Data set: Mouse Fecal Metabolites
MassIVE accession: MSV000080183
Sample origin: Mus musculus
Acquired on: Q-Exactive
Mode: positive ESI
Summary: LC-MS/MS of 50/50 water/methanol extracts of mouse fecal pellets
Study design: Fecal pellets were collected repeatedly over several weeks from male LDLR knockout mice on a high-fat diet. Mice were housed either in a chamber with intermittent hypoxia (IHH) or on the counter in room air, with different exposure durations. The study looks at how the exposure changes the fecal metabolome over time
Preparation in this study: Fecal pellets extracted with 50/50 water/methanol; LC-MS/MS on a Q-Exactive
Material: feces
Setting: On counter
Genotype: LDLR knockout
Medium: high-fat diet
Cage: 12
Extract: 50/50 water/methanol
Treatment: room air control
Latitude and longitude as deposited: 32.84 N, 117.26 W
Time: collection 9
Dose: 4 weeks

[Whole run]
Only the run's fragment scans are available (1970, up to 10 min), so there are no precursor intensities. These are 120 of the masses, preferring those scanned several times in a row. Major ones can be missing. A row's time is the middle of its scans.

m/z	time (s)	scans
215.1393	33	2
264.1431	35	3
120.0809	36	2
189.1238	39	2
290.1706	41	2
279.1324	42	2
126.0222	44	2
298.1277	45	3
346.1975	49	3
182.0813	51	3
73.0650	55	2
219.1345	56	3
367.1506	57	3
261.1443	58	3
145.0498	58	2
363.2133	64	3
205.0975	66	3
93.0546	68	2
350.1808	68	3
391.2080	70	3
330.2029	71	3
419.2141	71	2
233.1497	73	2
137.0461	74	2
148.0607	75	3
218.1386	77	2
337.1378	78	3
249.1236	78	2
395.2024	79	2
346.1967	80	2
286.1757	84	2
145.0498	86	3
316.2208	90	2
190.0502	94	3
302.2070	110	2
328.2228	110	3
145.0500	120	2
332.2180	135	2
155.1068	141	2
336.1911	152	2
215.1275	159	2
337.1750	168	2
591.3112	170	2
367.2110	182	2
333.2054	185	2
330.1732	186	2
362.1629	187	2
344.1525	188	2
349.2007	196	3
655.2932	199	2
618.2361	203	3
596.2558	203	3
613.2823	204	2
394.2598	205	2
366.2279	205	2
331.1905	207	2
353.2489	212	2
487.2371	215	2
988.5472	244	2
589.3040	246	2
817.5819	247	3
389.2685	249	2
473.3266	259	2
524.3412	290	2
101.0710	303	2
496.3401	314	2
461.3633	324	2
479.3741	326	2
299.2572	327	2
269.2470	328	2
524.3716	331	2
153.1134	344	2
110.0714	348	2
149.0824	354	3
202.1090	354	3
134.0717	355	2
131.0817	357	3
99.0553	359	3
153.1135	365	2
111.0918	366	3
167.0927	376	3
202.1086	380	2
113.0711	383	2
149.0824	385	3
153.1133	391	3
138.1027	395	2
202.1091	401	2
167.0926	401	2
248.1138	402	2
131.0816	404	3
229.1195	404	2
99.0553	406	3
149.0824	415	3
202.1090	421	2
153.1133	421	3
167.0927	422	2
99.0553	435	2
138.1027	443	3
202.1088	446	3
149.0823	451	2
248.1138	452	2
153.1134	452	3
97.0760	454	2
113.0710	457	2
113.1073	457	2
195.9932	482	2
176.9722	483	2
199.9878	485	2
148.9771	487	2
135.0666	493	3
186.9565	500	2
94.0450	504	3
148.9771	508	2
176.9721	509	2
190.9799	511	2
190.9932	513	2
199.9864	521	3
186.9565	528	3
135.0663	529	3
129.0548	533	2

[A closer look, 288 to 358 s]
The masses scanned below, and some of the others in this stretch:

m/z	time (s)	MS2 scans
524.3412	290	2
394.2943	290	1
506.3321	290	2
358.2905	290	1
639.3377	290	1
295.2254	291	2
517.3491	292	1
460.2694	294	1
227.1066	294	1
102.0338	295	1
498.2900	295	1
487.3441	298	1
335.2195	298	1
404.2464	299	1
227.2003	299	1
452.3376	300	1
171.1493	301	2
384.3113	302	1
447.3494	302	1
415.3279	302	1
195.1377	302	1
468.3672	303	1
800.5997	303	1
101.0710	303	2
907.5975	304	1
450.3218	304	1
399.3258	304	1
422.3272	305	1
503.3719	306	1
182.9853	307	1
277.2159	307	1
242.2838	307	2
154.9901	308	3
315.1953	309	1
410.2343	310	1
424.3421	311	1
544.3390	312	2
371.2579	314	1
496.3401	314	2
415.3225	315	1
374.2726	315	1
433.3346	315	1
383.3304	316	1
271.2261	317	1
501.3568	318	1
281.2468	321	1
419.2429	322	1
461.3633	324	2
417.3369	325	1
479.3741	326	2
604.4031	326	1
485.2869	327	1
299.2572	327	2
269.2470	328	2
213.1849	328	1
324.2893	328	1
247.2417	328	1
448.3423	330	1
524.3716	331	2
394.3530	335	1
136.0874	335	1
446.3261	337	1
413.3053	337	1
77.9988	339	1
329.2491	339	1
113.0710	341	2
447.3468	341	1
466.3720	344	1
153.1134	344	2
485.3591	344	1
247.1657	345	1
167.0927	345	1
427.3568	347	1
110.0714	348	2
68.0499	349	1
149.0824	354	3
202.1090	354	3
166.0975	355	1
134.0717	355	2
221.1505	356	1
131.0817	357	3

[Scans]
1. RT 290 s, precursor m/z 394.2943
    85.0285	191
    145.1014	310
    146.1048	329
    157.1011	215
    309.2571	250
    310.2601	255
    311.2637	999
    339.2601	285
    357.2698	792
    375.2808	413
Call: Ion formula C23H40NO4+; adduct and structure open. This scan alone may not settle the call.

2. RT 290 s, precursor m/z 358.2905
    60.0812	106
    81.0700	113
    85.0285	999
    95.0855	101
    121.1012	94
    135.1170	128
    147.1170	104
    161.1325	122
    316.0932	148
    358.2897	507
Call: By mass alone: 147.1170 C11H15+, 135.1170 C10H15+, 121.1012 C9H13+, 95.0855 C7H11+, 85.0285 C4H5O2+, 81.0700 C6H9+, 60.0812 C3H10N+. Commonly read as 85.0285 (the acylcarnitine marker), though other structures fit.

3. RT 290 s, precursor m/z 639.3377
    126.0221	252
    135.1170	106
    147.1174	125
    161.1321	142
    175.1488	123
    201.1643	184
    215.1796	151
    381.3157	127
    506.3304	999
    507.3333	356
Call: C29H55N2O9S2+; most likely C29H51NO9S2 as [M+NH4]+. No structure assigned. Confidence 0.86.
Peak assignments:
126.0221 C2H8NO3S+
135.1170 C10H15+
147.1174 C11H15+
161.1321 C12H17+
175.1488 C13H19+
201.1643 C15H21+
215.1796 C16H23+
381.3157 C27H41O+
506.3304 C25H48NO9+

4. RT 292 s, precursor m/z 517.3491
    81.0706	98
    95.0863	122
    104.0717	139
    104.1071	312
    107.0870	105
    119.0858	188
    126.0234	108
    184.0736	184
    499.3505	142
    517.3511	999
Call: By mass alone: 119.0858 C9H11+, 104.1071 C5H14NO+, 104.0717 C4H10NO2+, 95.0863 C7H11+, 81.0706 C6H9+. Commonly read as 104.1071 (choline), though other structures fit.

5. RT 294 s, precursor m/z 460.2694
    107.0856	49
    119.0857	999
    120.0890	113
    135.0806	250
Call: By mass alone: 119.0857 C9H11+. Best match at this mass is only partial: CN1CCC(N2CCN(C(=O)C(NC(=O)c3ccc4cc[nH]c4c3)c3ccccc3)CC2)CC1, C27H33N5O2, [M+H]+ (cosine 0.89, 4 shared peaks).

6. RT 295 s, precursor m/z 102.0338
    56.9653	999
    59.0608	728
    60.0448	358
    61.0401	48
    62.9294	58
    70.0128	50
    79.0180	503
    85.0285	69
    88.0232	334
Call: No annotation.

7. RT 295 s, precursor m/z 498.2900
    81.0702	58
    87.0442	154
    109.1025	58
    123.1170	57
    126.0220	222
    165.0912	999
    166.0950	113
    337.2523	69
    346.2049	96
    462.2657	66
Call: C26H44NO6S+; most likely C26H43NO6S as [M+H]+. No structure assigned. Confidence 0.84. Class: Prenol lipids.
Peak assignments:
81.0702 C6H9+
87.0442 C4H7O2+
123.1170 C9H15+
126.0220 C2H8NO3S+
165.0912 C10H13O2+
337.2523 C24H33O+
346.2049 C17H32NO4S+
462.2657 C26H40NO4S+ (2 H2O lost)
Possible structures for C26H43NO6S [M+H]+ (probability):
Cc1c(C)c2c(c(C)c1O)CCC(C)(CCCC(C)CCCC(C)C(=O)NCCS(=O)(=O)O)O2 (in silico): 0.15
none of these: 0.85

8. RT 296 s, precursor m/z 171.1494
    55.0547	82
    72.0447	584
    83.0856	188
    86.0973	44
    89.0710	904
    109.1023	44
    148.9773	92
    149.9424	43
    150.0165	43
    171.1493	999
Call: Tentatively 3-Cyclohexyl-1,1-dimethylurea, CN(C)C(=O)NC1CCCCC1 (C9H18N2O, [M+H]+). Confidence 0.62.
Peak assignments:
55.0547 C4H7+
72.0447 C3H6NO+ (C6H13N lost)
83.0856 C6H11+ (C3H8N2O lost)
86.0973 C5H12N+ (C4H7NO lost)
89.0710 C3H9N2O+ (C6H10 lost)
171.1493 C9H19N2O+ precursor
Possible structures for C9H18N2O [M+H]+ (probability):
3-Cyclohexyl-1,1-dimethylurea, CN(C)C(=O)NC1CCCCC1: 0.62
none of these: 0.38

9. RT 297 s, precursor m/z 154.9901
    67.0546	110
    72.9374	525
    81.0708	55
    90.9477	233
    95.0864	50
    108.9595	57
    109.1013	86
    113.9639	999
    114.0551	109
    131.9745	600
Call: Likely inorganic or metal-containing ion. Confidence 0.80.

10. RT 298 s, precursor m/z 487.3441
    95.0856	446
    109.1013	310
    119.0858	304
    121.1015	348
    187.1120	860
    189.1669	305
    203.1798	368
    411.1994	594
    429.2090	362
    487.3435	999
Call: Ion formula probably C30H47O5+.

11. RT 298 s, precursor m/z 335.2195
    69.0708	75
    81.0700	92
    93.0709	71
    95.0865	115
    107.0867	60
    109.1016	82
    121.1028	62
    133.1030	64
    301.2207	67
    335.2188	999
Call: C18H32NaO4+; most likely C18H32O4 as [M+Na]+. No structure assigned.

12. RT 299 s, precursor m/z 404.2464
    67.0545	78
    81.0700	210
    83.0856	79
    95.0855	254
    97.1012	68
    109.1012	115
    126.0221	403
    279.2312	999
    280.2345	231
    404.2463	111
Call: Ion formula probably C20H38NO5S+. Confidence 0.68.
Peak assignments:
67.0545 C5H7+
81.0700 C6H9+
83.0856 C6H11+
95.0855 C7H11+
97.1012 C7H13+
109.1012 C8H13+
126.0221 C2H8NO3S+
279.2312 C18H31O2+
404.2463 C20H38NO5S+ precursor

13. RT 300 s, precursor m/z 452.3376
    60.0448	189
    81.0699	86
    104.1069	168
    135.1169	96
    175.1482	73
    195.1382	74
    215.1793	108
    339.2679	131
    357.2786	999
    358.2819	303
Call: C26H46NO5+; most likely C26H42O5 as [M+NH4]+. No structure assigned. Confidence 0.94.
Peak assignments:
81.0699 C6H9+
135.1169 C10H15+
175.1482 C13H19+
195.1382 C12H19O2+
215.1793 C16H23+
339.2679 C24H35O+
357.2786 C24H37O2+
Possible structures for C26H42O5 [M+NH4]+ (probability):
CC(=O)OC1CC2CC(O)CCC2(C)C2CCC3(C)C(C(C)CCC(=O)O)CCC3C12: 0.11
CC(=O)OC1CCC2(C)C(CCC3C2CC(O)C2(C)C(C(C)CCC(=O)O)CCC32)C1: 0.10
CC(=O)OC1CCC2(C)C(C1)CC(O)C1C2CCC2(C)C(C(C)CCC(=O)O)CCC12: 0.09
CC(=O)OC1CC2C(CCC3CC(O)CCC32C)C2CCC(C(C)CCC(=O)O)C12C: 0.05
none of these: 0.65

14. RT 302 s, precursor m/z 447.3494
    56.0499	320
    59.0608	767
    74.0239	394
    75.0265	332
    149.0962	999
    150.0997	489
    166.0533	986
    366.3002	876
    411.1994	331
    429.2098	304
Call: Ion formula probably C28H47O4+. This scan alone may not settle the call. Some main peaks are unassigned, so the spectrum may be mixed.

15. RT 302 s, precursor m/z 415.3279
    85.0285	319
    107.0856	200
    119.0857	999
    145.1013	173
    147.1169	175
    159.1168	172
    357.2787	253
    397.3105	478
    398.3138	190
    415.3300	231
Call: By mass alone: 159.1168 C12H15+, 147.1169 C11H15+, 145.1013 C11H13+, 119.0857 C9H11+, 107.0856 C8H11+, 85.0285 C4H5O2+.

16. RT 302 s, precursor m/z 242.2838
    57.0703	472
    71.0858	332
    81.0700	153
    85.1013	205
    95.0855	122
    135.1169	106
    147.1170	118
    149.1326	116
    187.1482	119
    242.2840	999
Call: Ion formula C16H36N+; adduct and structure open. This scan alone may not settle the call.

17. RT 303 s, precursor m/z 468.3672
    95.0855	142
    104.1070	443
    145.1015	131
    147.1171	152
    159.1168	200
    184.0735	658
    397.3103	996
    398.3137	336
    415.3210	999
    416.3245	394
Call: By mass alone: 159.1168 C12H15+, 147.1171 C11H15+, 145.1015 C11H13+, 104.1070 C5H14NO+, 95.0855 C7H11+. Commonly read as 104.1070 (choline), though other structures fit.

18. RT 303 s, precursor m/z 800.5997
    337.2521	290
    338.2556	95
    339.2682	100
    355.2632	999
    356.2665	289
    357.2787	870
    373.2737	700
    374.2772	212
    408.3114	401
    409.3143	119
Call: Ion formula probably C48H82NO8+. Another ion of the same compound would help confirm this. Confidence 0.64.
Peak assignments:
337.2521 C24H33O+
339.2682 C24H35O+
355.2632 C24H35O2+
357.2787 C24H37O2+
373.2737 C24H37O3+
408.3114 C24H42NO4+

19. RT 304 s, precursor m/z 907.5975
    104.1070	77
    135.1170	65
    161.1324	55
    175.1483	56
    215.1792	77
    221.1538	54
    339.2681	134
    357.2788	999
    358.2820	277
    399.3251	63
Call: By mass alone: 161.1324 C12H17+, 135.1170 C10H15+, 104.1070 C5H14NO+.

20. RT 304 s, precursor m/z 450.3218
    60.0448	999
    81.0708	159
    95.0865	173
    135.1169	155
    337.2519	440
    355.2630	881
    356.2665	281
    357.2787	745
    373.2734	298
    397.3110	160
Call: Ion formula probably C26H44NO5+. Confidence 0.90.
Peak assignments:
81.0708 C6H9+
95.0865 C7H11+
135.1169 C10H15+
337.2519 C24H33O+
355.2630 C24H35O2+
357.2787 C24H37O2+ (C2H7NO3 lost)
373.2734 C24H37O3+ (C2H7NO2 lost)

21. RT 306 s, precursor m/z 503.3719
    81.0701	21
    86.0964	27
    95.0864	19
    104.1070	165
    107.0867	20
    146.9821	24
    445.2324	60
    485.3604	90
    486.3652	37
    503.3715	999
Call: Losses from the precursor: H2O to 485.3604. By mass alone: 104.1070 C5H14NO+, 95.0864 C7H11+, 86.0964 C5H12N+, 81.0701 C6H9+. Commonly read as 104.1070 (choline), 86.0964 (leucine or isoleucine immonium), though other structures fit.

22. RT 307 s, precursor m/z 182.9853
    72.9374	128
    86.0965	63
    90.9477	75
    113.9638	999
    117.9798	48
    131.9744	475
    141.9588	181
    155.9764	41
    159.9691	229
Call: Likely inorganic or metal-containing ion. Confidence 0.80.

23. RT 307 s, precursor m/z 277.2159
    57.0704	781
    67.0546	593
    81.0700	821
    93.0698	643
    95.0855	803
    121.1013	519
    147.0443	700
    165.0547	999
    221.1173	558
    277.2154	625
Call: Ion formula C18H29O2+; adduct and structure open. Confidence 1.00.
Peak assignments:
57.0704 C4H9+
67.0546 C5H7+
81.0700 C6H9+
93.0698 C7H9+
95.0855 C7H11+
121.1013 C9H13+
277.2154 C18H29O2+ precursor

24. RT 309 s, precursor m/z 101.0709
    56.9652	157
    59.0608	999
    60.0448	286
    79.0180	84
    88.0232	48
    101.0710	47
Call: C4H9N2O+; most likely C4H8N2O as [M+H]+. No structure assigned. Confidence 0.79.
Peak assignments:
59.0608 C2H7N2+ (C2H2O lost)
60.0448 C2H6NO+ (C2H3N lost)
101.0710 C4H9N2O+ precursor
Possible structures for C4H8N2O [M+H]+ (probability):
N-(1-aminoethenyl)acetamide, C=C(N)NC(C)=O: 0.19
N-(methyliminomethyl)acetamide, CN=CNC(C)=O: 0.07
none of these: 0.74

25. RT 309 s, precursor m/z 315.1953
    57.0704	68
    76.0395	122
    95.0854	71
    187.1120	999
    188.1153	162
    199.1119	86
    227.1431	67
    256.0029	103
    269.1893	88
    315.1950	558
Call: Tentatively CC(C)c1ccc2c(c1)C(=O)CC1C(C)(C(=O)O)CCCC21C (C20H26O3, [M+H]+). Confidence 0.52. Class: Prenol lipids.
Peak assignments:
57.0704 C4H9+
95.0854 C7H11+
187.1120 C13H15O+
199.1119 C14H15O+
227.1431 C16H19O+ (C4H8O2 lost)
269.1893 C19H25O+ (CH2O2 lost)
315.1950 C20H27O3+ precursor
Possible structures for C20H26O3 [M+H]+ (probability):
CC(C)c1ccc2c(c1)C(=O)CC1C(C)(C(=O)O)CCCC21C: 0.52
CC(C)c1ccc2c(c1)C(=O)CC1C(C)(OC=O)CCCC21C: 0.08
CC(C)c1ccc2c(c1)C(=O)CC1(C)C(C(=O)O)CCCC21C: 0.05
none of these: 0.35

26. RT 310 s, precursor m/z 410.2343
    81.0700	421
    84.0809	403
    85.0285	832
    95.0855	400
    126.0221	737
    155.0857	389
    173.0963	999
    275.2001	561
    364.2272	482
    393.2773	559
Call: Ion formula probably C25H32NO4+. This scan alone may not settle the call. Confidence 0.84.
Peak assignments:
81.0700 C6H9+
84.0809 C5H10N+
85.0285 C4H5O2+
95.0855 C7H11+
155.0857 C12H11+
173.0963 C12H13O+
275.2001 C18H27O2+
364.2272 C24H30NO2+ (CH2O2 lost)

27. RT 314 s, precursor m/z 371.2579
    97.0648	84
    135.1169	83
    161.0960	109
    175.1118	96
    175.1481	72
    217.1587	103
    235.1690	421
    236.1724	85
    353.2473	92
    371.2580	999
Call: [M+H]+ of C24H34O3, probably 3-oxochola-4,6-dien-24-oate, CC(CCC(=O)O)C1CCC2C3C=CC4=CC(=O)CCC4(C)C3CCC12C. Confidence 0.86.
Peak assignments:
97.0648 C6H9O+
135.1169 C10H15+
161.0960 C11H13O+
175.1118 C12H15O+
175.1481 C13H19+
217.1587 C15H21O+
235.1690 C15H23O2+
353.2473 C24H33O2+ (H2O lost)
371.2580 C24H35O3+ precursor
Possible structures for C24H34O3 [M+H]+ (probability):
3-oxochola-4,6-dien-24-oate, CC(CCC(=O)O)C1CCC2C3C=CC4=CC(=O)CCC4(C)C3CCC12C: 0.86
C=CCC1CC2=CC(=O)CCC2(C)C2CCC3(C)C(CC(=O)O)CCC3C12: 0.03
none of these: 0.11

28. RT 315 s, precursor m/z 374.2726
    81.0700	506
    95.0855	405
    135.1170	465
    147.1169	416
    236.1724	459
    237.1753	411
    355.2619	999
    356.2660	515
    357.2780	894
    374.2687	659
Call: By mass alone: 147.1169 C11H15+, 135.1170 C10H15+, 95.0855 C7H11+, 81.0700 C6H9+.

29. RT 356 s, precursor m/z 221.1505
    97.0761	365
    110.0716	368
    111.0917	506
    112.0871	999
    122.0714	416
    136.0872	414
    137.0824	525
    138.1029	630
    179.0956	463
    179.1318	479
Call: C10H17N6+; most likely C10H16N6 as [M+H]+. No structure assigned. Confidence 0.80.
Peak assignments:
97.0761 C5H9N2+
110.0716 C5H8N3+
111.0917 C6H11N2+
112.0871 C5H10N3+
122.0714 C6H8N3+ (C4H9N3 lost)
136.0872 C7H10N3+ (C3H7N3 lost)
137.0824 C6H9N4+ (C4H8N2 lost)
138.1029 C7H12N3+ (C3H5N3 lost)

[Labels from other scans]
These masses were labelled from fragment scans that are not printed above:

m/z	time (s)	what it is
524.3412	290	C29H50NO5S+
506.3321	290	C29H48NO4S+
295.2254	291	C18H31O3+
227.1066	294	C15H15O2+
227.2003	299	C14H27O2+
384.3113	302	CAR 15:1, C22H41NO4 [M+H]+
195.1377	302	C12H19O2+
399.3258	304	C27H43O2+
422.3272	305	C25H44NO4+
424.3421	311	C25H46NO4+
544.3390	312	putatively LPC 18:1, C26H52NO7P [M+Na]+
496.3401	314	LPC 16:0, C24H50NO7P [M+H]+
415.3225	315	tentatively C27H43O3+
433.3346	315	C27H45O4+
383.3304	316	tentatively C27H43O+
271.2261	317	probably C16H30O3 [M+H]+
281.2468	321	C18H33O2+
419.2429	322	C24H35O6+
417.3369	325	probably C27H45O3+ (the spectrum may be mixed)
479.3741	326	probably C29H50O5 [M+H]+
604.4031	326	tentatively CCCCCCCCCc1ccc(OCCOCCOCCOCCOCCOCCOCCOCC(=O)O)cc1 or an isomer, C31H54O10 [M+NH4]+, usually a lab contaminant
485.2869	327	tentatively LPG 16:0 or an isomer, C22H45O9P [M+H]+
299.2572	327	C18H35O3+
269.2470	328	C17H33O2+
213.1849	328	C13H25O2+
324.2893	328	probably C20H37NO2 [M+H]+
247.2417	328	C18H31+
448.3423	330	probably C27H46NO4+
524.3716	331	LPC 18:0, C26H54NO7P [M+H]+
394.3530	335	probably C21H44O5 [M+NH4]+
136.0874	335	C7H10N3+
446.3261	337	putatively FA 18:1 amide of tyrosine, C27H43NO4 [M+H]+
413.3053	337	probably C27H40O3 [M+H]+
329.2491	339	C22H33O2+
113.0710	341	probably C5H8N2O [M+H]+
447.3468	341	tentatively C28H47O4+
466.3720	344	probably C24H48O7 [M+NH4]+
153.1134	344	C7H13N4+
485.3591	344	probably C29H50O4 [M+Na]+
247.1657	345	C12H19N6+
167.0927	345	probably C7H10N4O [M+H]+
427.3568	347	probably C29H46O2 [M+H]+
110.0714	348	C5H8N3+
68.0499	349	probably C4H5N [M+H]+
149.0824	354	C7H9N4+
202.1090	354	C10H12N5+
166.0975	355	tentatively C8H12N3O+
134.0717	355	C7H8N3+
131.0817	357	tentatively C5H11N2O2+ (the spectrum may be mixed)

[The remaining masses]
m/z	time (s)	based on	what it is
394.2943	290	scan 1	probably C23H40NO4+
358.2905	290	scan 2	unassigned
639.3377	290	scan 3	probably C29H51NO9S2 [M+NH4]+
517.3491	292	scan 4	unassigned
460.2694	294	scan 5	unassigned
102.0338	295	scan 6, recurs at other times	unassigned (perhaps background, or a peak's tail)
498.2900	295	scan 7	probably C26H43NO6S [M+H]+
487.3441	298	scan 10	tentatively C30H47O5+
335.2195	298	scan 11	probably C18H32O4 [M+Na]+
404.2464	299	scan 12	tentatively C20H38NO5S+
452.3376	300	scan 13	probably C26H42O5 [M+NH4]+
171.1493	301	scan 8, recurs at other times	tentatively 3-Cyclohexyl-1,1-dimethylurea, C9H18N2O [M+H]+ (perhaps background, or a peak's tail)
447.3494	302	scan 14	tentatively C28H47O4+ (the spectrum may be mixed)
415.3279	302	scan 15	unassigned
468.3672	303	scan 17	unassigned
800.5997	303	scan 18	tentatively C48H82NO8+
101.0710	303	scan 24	probably C4H8N2O [M+H]+
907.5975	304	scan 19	unassigned
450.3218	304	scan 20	tentatively C26H44NO5+
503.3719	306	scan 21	unassigned
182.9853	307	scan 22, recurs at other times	probably an inorganic or metal-containing ion (perhaps background, or a peak's tail)
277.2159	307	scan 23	C18H29O2+
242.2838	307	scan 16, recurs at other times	probably C16H36N+ (perhaps background, or a peak's tail)
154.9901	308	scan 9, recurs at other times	probably an inorganic or metal-containing ion (perhaps background, or a peak's tail)
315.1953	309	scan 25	tentatively CC(C)c1ccc2c(c1)C(=O)CC1C(C)(C(=O)O)CCCC21C, C20H26O3 [M+H]+
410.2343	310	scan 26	tentatively C25H32NO4+
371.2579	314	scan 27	likely 3-oxochola-4,6-dien-24-oate, C24H34O3 [M+H]+
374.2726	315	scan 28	unassigned
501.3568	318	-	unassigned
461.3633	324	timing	probably [M+H-H2O]+ of the molecule that gives 479.3741 (C29H50O5)
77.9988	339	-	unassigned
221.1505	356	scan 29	probably C10H16N6 [M+H]+

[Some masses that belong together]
- At 326 s, 2 masses probably come from one molecule, C29H50O5: 479.3741 [M+H]+ and 461.3633 [M+H-H2O]+.